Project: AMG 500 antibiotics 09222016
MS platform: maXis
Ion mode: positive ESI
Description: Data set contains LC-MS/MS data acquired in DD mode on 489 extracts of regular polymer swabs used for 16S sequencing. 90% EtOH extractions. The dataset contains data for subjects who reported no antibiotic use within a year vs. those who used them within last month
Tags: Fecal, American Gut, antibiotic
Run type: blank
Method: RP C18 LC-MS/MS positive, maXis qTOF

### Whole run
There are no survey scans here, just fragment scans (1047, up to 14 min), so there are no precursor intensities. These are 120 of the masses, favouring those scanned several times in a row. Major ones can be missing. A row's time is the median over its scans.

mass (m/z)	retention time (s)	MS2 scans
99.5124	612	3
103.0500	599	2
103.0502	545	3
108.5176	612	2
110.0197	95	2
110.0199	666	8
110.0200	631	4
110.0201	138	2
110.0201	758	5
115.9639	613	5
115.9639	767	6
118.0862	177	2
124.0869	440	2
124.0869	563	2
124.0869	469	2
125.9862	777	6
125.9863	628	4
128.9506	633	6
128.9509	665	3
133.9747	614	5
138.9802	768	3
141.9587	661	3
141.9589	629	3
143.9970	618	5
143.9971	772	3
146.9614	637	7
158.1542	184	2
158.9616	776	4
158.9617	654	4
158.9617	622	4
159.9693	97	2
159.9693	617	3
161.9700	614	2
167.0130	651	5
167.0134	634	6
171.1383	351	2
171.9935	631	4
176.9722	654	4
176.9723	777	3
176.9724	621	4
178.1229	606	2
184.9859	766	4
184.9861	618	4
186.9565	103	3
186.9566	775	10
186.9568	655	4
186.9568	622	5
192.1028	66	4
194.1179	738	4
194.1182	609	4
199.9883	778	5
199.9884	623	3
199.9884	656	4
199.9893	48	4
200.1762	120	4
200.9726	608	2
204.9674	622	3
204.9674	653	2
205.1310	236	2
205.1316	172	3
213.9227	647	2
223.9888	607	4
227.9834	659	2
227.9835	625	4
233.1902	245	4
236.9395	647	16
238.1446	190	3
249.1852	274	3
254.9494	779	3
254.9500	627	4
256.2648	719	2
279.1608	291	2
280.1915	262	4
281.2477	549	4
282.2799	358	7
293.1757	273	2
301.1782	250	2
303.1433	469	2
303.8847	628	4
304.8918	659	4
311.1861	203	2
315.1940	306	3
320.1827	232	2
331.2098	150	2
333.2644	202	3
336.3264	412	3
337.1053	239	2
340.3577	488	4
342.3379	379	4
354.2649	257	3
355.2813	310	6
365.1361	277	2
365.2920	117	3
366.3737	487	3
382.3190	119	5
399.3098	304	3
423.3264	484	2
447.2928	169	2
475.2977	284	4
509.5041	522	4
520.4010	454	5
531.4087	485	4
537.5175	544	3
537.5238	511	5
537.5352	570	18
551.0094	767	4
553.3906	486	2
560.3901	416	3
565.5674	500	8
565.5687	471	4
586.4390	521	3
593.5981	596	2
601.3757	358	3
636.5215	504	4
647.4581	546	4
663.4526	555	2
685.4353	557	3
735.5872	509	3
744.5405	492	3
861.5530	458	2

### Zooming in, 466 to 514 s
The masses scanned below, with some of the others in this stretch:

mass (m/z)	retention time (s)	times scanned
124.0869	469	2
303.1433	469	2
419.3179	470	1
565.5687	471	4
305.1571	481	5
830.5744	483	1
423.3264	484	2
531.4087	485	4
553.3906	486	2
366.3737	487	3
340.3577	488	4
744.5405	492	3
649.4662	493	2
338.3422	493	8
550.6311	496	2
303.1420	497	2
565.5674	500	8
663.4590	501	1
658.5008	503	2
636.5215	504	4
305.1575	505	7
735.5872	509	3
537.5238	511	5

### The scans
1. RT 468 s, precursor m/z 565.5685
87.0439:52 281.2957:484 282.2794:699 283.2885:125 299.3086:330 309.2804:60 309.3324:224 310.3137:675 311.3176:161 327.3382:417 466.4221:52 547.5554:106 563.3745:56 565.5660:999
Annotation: [M+H]+ of C36H72N2O2; probably N-[2-(hexadecanoylamino)ethyl]octadecanamide, CCCCCCCCCCCCCCCCCC(=O)NCCNC(=O)CCCCCCCCCCCCCCC or a near isomer. Confidence 0.71.
Assigned peaks:
  87.0439 = C4H7O2+
  281.2957 = C18H37N2+
  282.2794 = C18H36NO+
  309.2804 = C20H37O2+
  327.3382 = C20H43N2O+
  547.5554 = C36H71N2O+ (H2O lost)
  565.5660 = C36H73N2O2+ precursor

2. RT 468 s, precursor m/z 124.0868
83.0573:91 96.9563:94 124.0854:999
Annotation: Best ion formula, uncertain: C6H10N3+. May be an in-source fragment.

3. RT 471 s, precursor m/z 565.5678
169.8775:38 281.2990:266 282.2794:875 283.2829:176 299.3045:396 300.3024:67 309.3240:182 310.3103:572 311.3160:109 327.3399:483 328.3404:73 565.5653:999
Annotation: [M+H]+ of C36H72N2O2; probably N-[2-(hexadecanoylamino)ethyl]octadecanamide, CCCCCCCCCCCCCCCCCC(=O)NCCNC(=O)CCCCCCCCCCCCCCC or a near isomer. Confidence 0.72. Likely class: Fatty Acyls. This scan alone may not settle the call.
Assigned peaks:
  282.2794 = C18H36NO+
  299.3045 = C18H39N2O+
  310.3103 = C20H40NO+
  565.5653 = C36H73N2O2+ precursor

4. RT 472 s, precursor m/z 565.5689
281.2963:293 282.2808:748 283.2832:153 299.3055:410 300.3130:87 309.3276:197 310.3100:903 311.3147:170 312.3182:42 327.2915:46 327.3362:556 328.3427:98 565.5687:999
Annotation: [M+H]+ of C36H72N2O2; probably N-[2-(hexadecanoylamino)ethyl]octadecanamide, CCCCCCCCCCCCCCCCCC(=O)NCCNC(=O)CCCCCCCCCCCCCCC or a near isomer. Confidence 0.72.
Assigned peaks:
  281.2963 = C18H37N2+
  282.2808 = C18H36NO+
  299.3055 = C18H39N2O+
  309.3276 = C20H41N2+
  310.3100 = C20H40NO+
  327.3362 = C20H43N2O+
  565.5687 = C36H73N2O2+ precursor

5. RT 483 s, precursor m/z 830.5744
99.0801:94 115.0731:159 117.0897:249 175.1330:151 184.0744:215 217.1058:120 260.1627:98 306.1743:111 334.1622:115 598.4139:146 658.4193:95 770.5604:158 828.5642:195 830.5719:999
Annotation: PC 40:8, C48H80NO8P, [M+H]+; phosphatidylcholine by its class-specific fragments. Only the total of carbons and double bonds is known.
Assigned peaks:
  99.0801 = C6H11O+
  175.1330 = C9H19O3+
  217.1058 = C10H17O5+
  260.1627 = C16H22NO2+
  334.1622 = C11H29NO8P+
  598.4139 = C37H59O4P+•
  658.4193 = C38H61NO6P+ (C10H20O2 lost)
  830.5719 = C48H81NO8P+ precursor

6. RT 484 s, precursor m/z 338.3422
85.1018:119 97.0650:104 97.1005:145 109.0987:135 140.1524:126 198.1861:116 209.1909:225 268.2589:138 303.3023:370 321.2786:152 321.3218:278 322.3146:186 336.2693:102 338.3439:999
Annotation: Composition C22H44NO+; not identified further.

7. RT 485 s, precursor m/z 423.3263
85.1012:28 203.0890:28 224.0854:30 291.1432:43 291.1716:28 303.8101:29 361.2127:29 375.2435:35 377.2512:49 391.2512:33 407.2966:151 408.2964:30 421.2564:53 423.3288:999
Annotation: Unassigned.

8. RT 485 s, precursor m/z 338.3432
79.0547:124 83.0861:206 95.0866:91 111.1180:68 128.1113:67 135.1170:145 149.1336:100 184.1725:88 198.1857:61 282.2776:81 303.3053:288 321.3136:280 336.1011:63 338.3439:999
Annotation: A weak lead: FA 22:1 amide, C22H43NO, [M+H]+. Confidence 0.70.
Assigned peaks:
  79.0547 = C6H7+
  83.0861 = C6H11+
  135.1170 = C10H15+
  198.1857 = C12H24NO+ (C10H20 lost)
  282.2776 = C18H36NO+ (C4H8 lost)
  303.3053 = C22H39+ (H2O + NH3 lost)
  321.3136 = C22H41O+ (NH3 lost)
  338.3439 = C22H44NO+ precursor

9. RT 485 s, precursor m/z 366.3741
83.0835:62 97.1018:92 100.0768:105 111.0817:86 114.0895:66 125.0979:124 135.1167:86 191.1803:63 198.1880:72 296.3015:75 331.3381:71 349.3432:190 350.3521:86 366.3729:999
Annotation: Composition C24H48NO+; not identified further. This scan alone may not settle the call.

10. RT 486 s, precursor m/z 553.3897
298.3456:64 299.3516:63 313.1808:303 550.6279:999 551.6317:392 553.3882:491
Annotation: Best ion formula, uncertain: C30H58NaO5S+. This scan alone may not settle the call. Some main peaks are unassigned, so the spectrum may be mixed.

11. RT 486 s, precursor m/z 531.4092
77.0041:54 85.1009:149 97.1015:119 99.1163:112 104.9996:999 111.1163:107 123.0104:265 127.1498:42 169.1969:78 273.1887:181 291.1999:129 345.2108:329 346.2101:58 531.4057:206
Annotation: Level 2: C30H58O5S | [M+H]+ | CCCCCCCCCCCCOC(=O)CCSCCC(=O)OCCCCCCC(O)CCCCC The spectrum does not place double bonds or branches. Class: Organic acids and derivatives / Carboxylic acids and derivatives.
Assigned peaks:
  85.1009 = C6H13+
  97.1015 = C7H13+
  99.1163 = C7H15+
  104.9996 = C3H5O2S+
  111.1163 = C8H15+
  123.0104 = C3H7O3S+
  273.1887 = C15H29O2S+
  291.1999 = C15H31O3S+
  345.2108 = C18H33O4S+ (C12H26O lost)
  531.4057 = C30H59O5S+ precursor

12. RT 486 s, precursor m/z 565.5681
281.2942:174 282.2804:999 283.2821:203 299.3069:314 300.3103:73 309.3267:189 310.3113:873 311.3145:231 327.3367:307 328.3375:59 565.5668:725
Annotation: [M+H]+ of C36H72N2O2; probably N-[2-(hexadecanoylamino)ethyl]octadecanamide, CCCCCCCCCCCCCCCCCC(=O)NCCNC(=O)CCCCCCCCCCCCCCC or a near isomer. Confidence 0.73. Likely class: Fatty Acyls.
Assigned peaks:
  281.2942 = C18H37N2+
  282.2804 = C18H36NO+
  299.3069 = C18H39N2O+
  309.3267 = C20H41N2+
  310.3113 = C20H40NO+
  327.3367 = C20H43N2O+
  565.5668 = C36H73N2O2+ precursor

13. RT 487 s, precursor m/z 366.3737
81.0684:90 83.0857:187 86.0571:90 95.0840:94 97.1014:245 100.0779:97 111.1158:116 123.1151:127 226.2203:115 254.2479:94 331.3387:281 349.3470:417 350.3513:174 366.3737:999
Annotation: Composition C24H48NO+; not identified further. This scan alone may not settle the call.

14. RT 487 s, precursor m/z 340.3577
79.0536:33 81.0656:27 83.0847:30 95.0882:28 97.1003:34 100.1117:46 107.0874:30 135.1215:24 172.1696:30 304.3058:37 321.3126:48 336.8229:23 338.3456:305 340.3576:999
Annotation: Best ion formula, uncertain: C22H46NO+. This scan alone may not settle the call.

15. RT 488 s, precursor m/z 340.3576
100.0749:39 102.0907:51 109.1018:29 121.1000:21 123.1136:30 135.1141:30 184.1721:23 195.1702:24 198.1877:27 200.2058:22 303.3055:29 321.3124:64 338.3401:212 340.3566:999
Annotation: Best ion formula, uncertain: C22H46NO+.

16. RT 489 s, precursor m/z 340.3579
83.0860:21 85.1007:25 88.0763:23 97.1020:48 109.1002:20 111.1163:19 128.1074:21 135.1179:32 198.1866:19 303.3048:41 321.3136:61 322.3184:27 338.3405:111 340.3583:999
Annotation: Composition C22H46NO+; not identified further.

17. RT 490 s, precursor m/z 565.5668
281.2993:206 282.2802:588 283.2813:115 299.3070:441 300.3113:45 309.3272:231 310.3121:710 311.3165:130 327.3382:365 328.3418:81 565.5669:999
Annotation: [M+H]+ of C36H72N2O2; probably N-[2-(hexadecanoylamino)ethyl]octadecanamide, CCCCCCCCCCCCCCCCCC(=O)NCCNC(=O)CCCCCCCCCCCCCCC or a near isomer. Confidence 0.73. Likely class: Fatty Acyls.
Assigned peaks:
  282.2802 = C18H36NO+
  299.3070 = C18H39N2O+
  309.3272 = C20H41N2+
  310.3121 = C20H40NO+
  327.3382 = C20H43N2O+
  565.5669 = C36H73N2O2+ precursor

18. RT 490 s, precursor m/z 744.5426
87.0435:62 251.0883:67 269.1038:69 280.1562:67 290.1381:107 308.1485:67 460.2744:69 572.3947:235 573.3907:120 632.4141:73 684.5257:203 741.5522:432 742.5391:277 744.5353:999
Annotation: Unassigned.

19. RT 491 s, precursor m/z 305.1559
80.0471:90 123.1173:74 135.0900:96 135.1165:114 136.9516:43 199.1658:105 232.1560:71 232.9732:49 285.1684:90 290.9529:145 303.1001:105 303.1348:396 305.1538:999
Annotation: Unassigned.

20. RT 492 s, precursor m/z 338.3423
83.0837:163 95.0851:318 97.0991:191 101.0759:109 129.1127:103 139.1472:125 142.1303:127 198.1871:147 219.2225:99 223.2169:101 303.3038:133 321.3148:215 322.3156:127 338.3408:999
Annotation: Likely the lipid FA 22:1 amide (C22H43NO, [M+H]+).

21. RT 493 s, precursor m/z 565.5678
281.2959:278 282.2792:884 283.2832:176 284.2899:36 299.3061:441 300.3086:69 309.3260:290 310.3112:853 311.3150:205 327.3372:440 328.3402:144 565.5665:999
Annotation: [M+H]+ of C36H72N2O2; probably N-[2-(hexadecanoylamino)ethyl]octadecanamide, CCCCCCCCCCCCCCCCCC(=O)NCCNC(=O)CCCCCCCCCCCCCCC or a near isomer. Confidence 0.73. Likely class: Fatty Acyls.
Assigned peaks:
  281.2959 = C18H37N2+
  282.2792 = C18H36NO+
  299.3061 = C18H39N2O+
  309.3260 = C20H41N2+
  310.3112 = C20H40NO+
  327.3372 = C20H43N2O+
  565.5665 = C36H73N2O2+ precursor

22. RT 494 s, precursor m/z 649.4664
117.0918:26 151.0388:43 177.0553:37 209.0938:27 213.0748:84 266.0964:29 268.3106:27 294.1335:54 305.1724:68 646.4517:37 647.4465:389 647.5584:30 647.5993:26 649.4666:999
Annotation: No confident match or formula.

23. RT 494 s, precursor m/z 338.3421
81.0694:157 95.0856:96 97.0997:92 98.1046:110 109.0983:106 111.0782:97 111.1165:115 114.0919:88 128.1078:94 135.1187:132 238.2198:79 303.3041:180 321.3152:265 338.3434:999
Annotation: A weak lead: FA 22:1 amide, C22H43NO, [M+H]+.

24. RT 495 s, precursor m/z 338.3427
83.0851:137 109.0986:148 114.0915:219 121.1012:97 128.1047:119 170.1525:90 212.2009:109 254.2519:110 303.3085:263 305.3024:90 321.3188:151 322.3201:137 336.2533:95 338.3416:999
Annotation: Composition C22H44NO+; not identified further.

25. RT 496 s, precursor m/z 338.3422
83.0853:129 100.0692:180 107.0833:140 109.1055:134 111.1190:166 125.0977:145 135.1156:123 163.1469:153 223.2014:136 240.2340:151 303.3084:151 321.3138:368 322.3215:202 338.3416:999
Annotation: Likely the lipid FA 22:1 amide (C22H43NO, [M+H]+).

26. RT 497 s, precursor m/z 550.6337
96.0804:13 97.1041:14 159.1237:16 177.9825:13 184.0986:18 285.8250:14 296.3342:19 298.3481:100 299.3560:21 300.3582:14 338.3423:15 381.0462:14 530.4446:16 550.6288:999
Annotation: Not annotated.

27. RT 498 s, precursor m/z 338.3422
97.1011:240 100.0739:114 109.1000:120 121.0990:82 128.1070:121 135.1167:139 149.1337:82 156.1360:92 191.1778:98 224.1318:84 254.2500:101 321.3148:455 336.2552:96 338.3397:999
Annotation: Composition C22H44NO+; not identified further. This scan alone may not settle the call.

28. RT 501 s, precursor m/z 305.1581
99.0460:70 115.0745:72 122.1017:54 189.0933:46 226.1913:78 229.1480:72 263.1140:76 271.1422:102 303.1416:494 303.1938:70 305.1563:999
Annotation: Tentative formulas, best first: C14H25O7+, score 0.14.

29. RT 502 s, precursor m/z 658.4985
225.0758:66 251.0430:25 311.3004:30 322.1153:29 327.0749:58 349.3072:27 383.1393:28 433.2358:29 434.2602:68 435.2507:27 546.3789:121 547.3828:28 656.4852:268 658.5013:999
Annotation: Unknown.

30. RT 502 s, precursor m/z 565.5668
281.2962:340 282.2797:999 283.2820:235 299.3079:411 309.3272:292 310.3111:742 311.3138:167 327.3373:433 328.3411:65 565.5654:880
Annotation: [M+H]+ of C36H72N2O2; probably N-[2-(hexadecanoylamino)ethyl]octadecanamide, CCCCCCCCCCCCCCCCCC(=O)NCCNC(=O)CCCCCCCCCCCCCCC or a near isomer. Confidence 0.73. Likely class: Fatty Acyls.
Assigned peaks:
  281.2962 = C18H37N2+
  282.2797 = C18H36NO+
  309.3272 = C20H41N2+
  310.3111 = C20H40NO+
  327.3373 = C20H43N2O+
  565.5654 = C36H73N2O2+ precursor

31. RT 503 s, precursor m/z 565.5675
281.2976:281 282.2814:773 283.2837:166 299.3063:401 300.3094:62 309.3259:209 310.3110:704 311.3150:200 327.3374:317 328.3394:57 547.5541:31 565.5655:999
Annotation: Composition C36H73N2O2+; not identified further. Confidence 0.98. Likely class: Fatty Acyls. This scan alone may not settle the call.
Assigned peaks:
  299.3063 = C18H39N2O+
  309.3259 = C20H41N2+
  310.3110 = C20H40NO+
  327.3374 = C20H43N2O+
  547.5541 = C36H71N2O+ (H2O lost)
  565.5655 = C36H73N2O2+ precursor

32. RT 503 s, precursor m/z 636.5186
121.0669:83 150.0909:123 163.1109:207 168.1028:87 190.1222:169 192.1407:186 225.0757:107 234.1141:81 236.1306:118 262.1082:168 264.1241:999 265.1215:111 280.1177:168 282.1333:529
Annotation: Unassigned.

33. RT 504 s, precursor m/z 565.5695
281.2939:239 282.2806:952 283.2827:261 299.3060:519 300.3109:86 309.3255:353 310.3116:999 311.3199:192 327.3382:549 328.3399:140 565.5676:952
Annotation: [M+H]+ of C36H72N2O2; probably N-[2-(hexadecanoylamino)ethyl]octadecanamide, CCCCCCCCCCCCCCCCCC(=O)NCCNC(=O)CCCCCCCCCCCCCCC or a near isomer. Confidence 0.72.
Assigned peaks:
  281.2939 = C18H37N2+
  282.2806 = C18H36NO+
  299.3060 = C18H39N2O+
  309.3255 = C20H41N2+
  310.3116 = C20H40NO+
  327.3382 = C20H43N2O+
  565.5676 = C36H73N2O2+ precursor

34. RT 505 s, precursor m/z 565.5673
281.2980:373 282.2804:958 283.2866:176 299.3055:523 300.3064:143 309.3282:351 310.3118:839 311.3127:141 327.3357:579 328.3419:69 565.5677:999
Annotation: [M+H]+ of C36H72N2O2; probably N-[2-(hexadecanoylamino)ethyl]octadecanamide, CCCCCCCCCCCCCCCCCC(=O)NCCNC(=O)CCCCCCCCCCCCCCC or a near isomer. Confidence 0.72.
Assigned peaks:
  282.2804 = C18H36NO+
  299.3055 = C18H39N2O+
  309.3282 = C20H41N2+
  310.3118 = C20H40NO+
  327.3357 = C20H43N2O+
  565.5677 = C36H73N2O2+ precursor

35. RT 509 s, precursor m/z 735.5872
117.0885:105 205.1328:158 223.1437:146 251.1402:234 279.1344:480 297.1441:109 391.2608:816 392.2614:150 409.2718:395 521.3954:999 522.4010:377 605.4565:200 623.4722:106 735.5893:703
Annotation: Likely formula C43H78N2O7 ([M+H]+, ion C43H79N2O7+). Confidence 0.78.
Assigned peaks:
  205.1328 = C12H17N2O+
  223.1437 = C12H19N2O2+
  251.1402 = C13H19N2O3+
  279.1344 = C14H19N2O4+
  297.1441 = C14H21N2O5+
  409.2718 = C22H37N2O5+
  521.3954 = C30H53N2O5+
  623.4722 = C36H65NO7+•
  735.5893 = C43H79N2O7+ precursor

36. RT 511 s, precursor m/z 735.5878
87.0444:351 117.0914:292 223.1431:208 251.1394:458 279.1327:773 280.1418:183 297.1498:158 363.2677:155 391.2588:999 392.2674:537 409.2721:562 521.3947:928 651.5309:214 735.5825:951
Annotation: Likely formula C43H78N2O7 ([M+H]+, ion C43H79N2O7+). Confidence 0.75.
Assigned peaks:
  87.0444 = C4H7O2+
  117.0914 = C6H13O2+
  223.1431 = C12H19N2O2+
  251.1394 = C13H19N2O3+
  279.1327 = C14H19N2O4+
  280.1418 = C14H20N2O4+•
  297.1498 = C19H21O3+
  363.2677 = C26H35O+
  391.2588 = C22H35N2O4+
  392.2674 = C22H36N2O4+•
  409.2721 = C22H37N2O5+
  521.3947 = C30H53N2O5+
  735.5825 = C43H79N2O7+ precursor

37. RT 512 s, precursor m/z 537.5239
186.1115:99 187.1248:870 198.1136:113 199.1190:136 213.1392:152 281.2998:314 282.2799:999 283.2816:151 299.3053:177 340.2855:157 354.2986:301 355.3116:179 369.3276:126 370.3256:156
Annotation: Unknown.

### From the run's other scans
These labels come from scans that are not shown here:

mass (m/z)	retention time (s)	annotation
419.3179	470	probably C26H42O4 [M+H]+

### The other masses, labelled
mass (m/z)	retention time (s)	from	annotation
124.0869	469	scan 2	tentatively C6H10N3+
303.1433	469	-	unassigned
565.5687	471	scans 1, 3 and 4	likely N-[2-(hexadecanoylamino)ethyl]octadecanamide or an isomer, C36H72N2O2 [M+H]+, usually a lab contaminant
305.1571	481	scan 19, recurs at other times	unassigned (perhaps background, or a peak's tail)
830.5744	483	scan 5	PC 40:8, C48H80NO8P [M+H]+
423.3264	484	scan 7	unassigned
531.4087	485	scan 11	putatively CCCCCCCCCCCCOC(=O)CCSCCC(=O)OCCCCCCC(O)CCCCC or an isomer, C30H58O5S [M+H]+, usually a lab contaminant
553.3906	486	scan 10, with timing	probably [M+Na]+ of the molecule that gives 531.4087 (putatively CCCCCCCCCCCCOC(=O)CCSCCC(=O)OCCCCCCC(O)CCCCC or an isomer), usually a lab contaminant
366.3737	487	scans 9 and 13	probably C24H48NO+
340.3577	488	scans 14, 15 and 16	tentatively C22H46NO+
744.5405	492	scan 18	unassigned
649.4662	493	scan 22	unassigned
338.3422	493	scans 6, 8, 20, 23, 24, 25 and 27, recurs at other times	likely FA 22:1 amide, C22H43NO [M+H]+, usually a lab contaminant (perhaps background, or a peak's tail)
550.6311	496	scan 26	unassigned
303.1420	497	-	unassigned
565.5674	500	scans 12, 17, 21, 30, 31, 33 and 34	likely N-[2-(hexadecanoylamino)ethyl]octadecanamide or an isomer, C36H72N2O2 [M+H]+, usually a lab contaminant
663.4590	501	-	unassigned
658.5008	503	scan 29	unassigned
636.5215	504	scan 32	unassigned
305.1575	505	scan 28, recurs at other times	unassigned (perhaps background, or a peak's tail)
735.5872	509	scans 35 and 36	probably C43H78N2O7 [M+H]+
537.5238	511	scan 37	unassigned

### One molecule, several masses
- At 485 s, 2 masses probably come from one molecule, putatively CCCCCCCCCCCCOC(=O)CCSCCC(=O)OCCCCCCC(O)CCCCC or an isomer (C30H58O5S), usually a lab contaminant: 531.4087 [M+H]+ and 553.3906 [M+Na]+.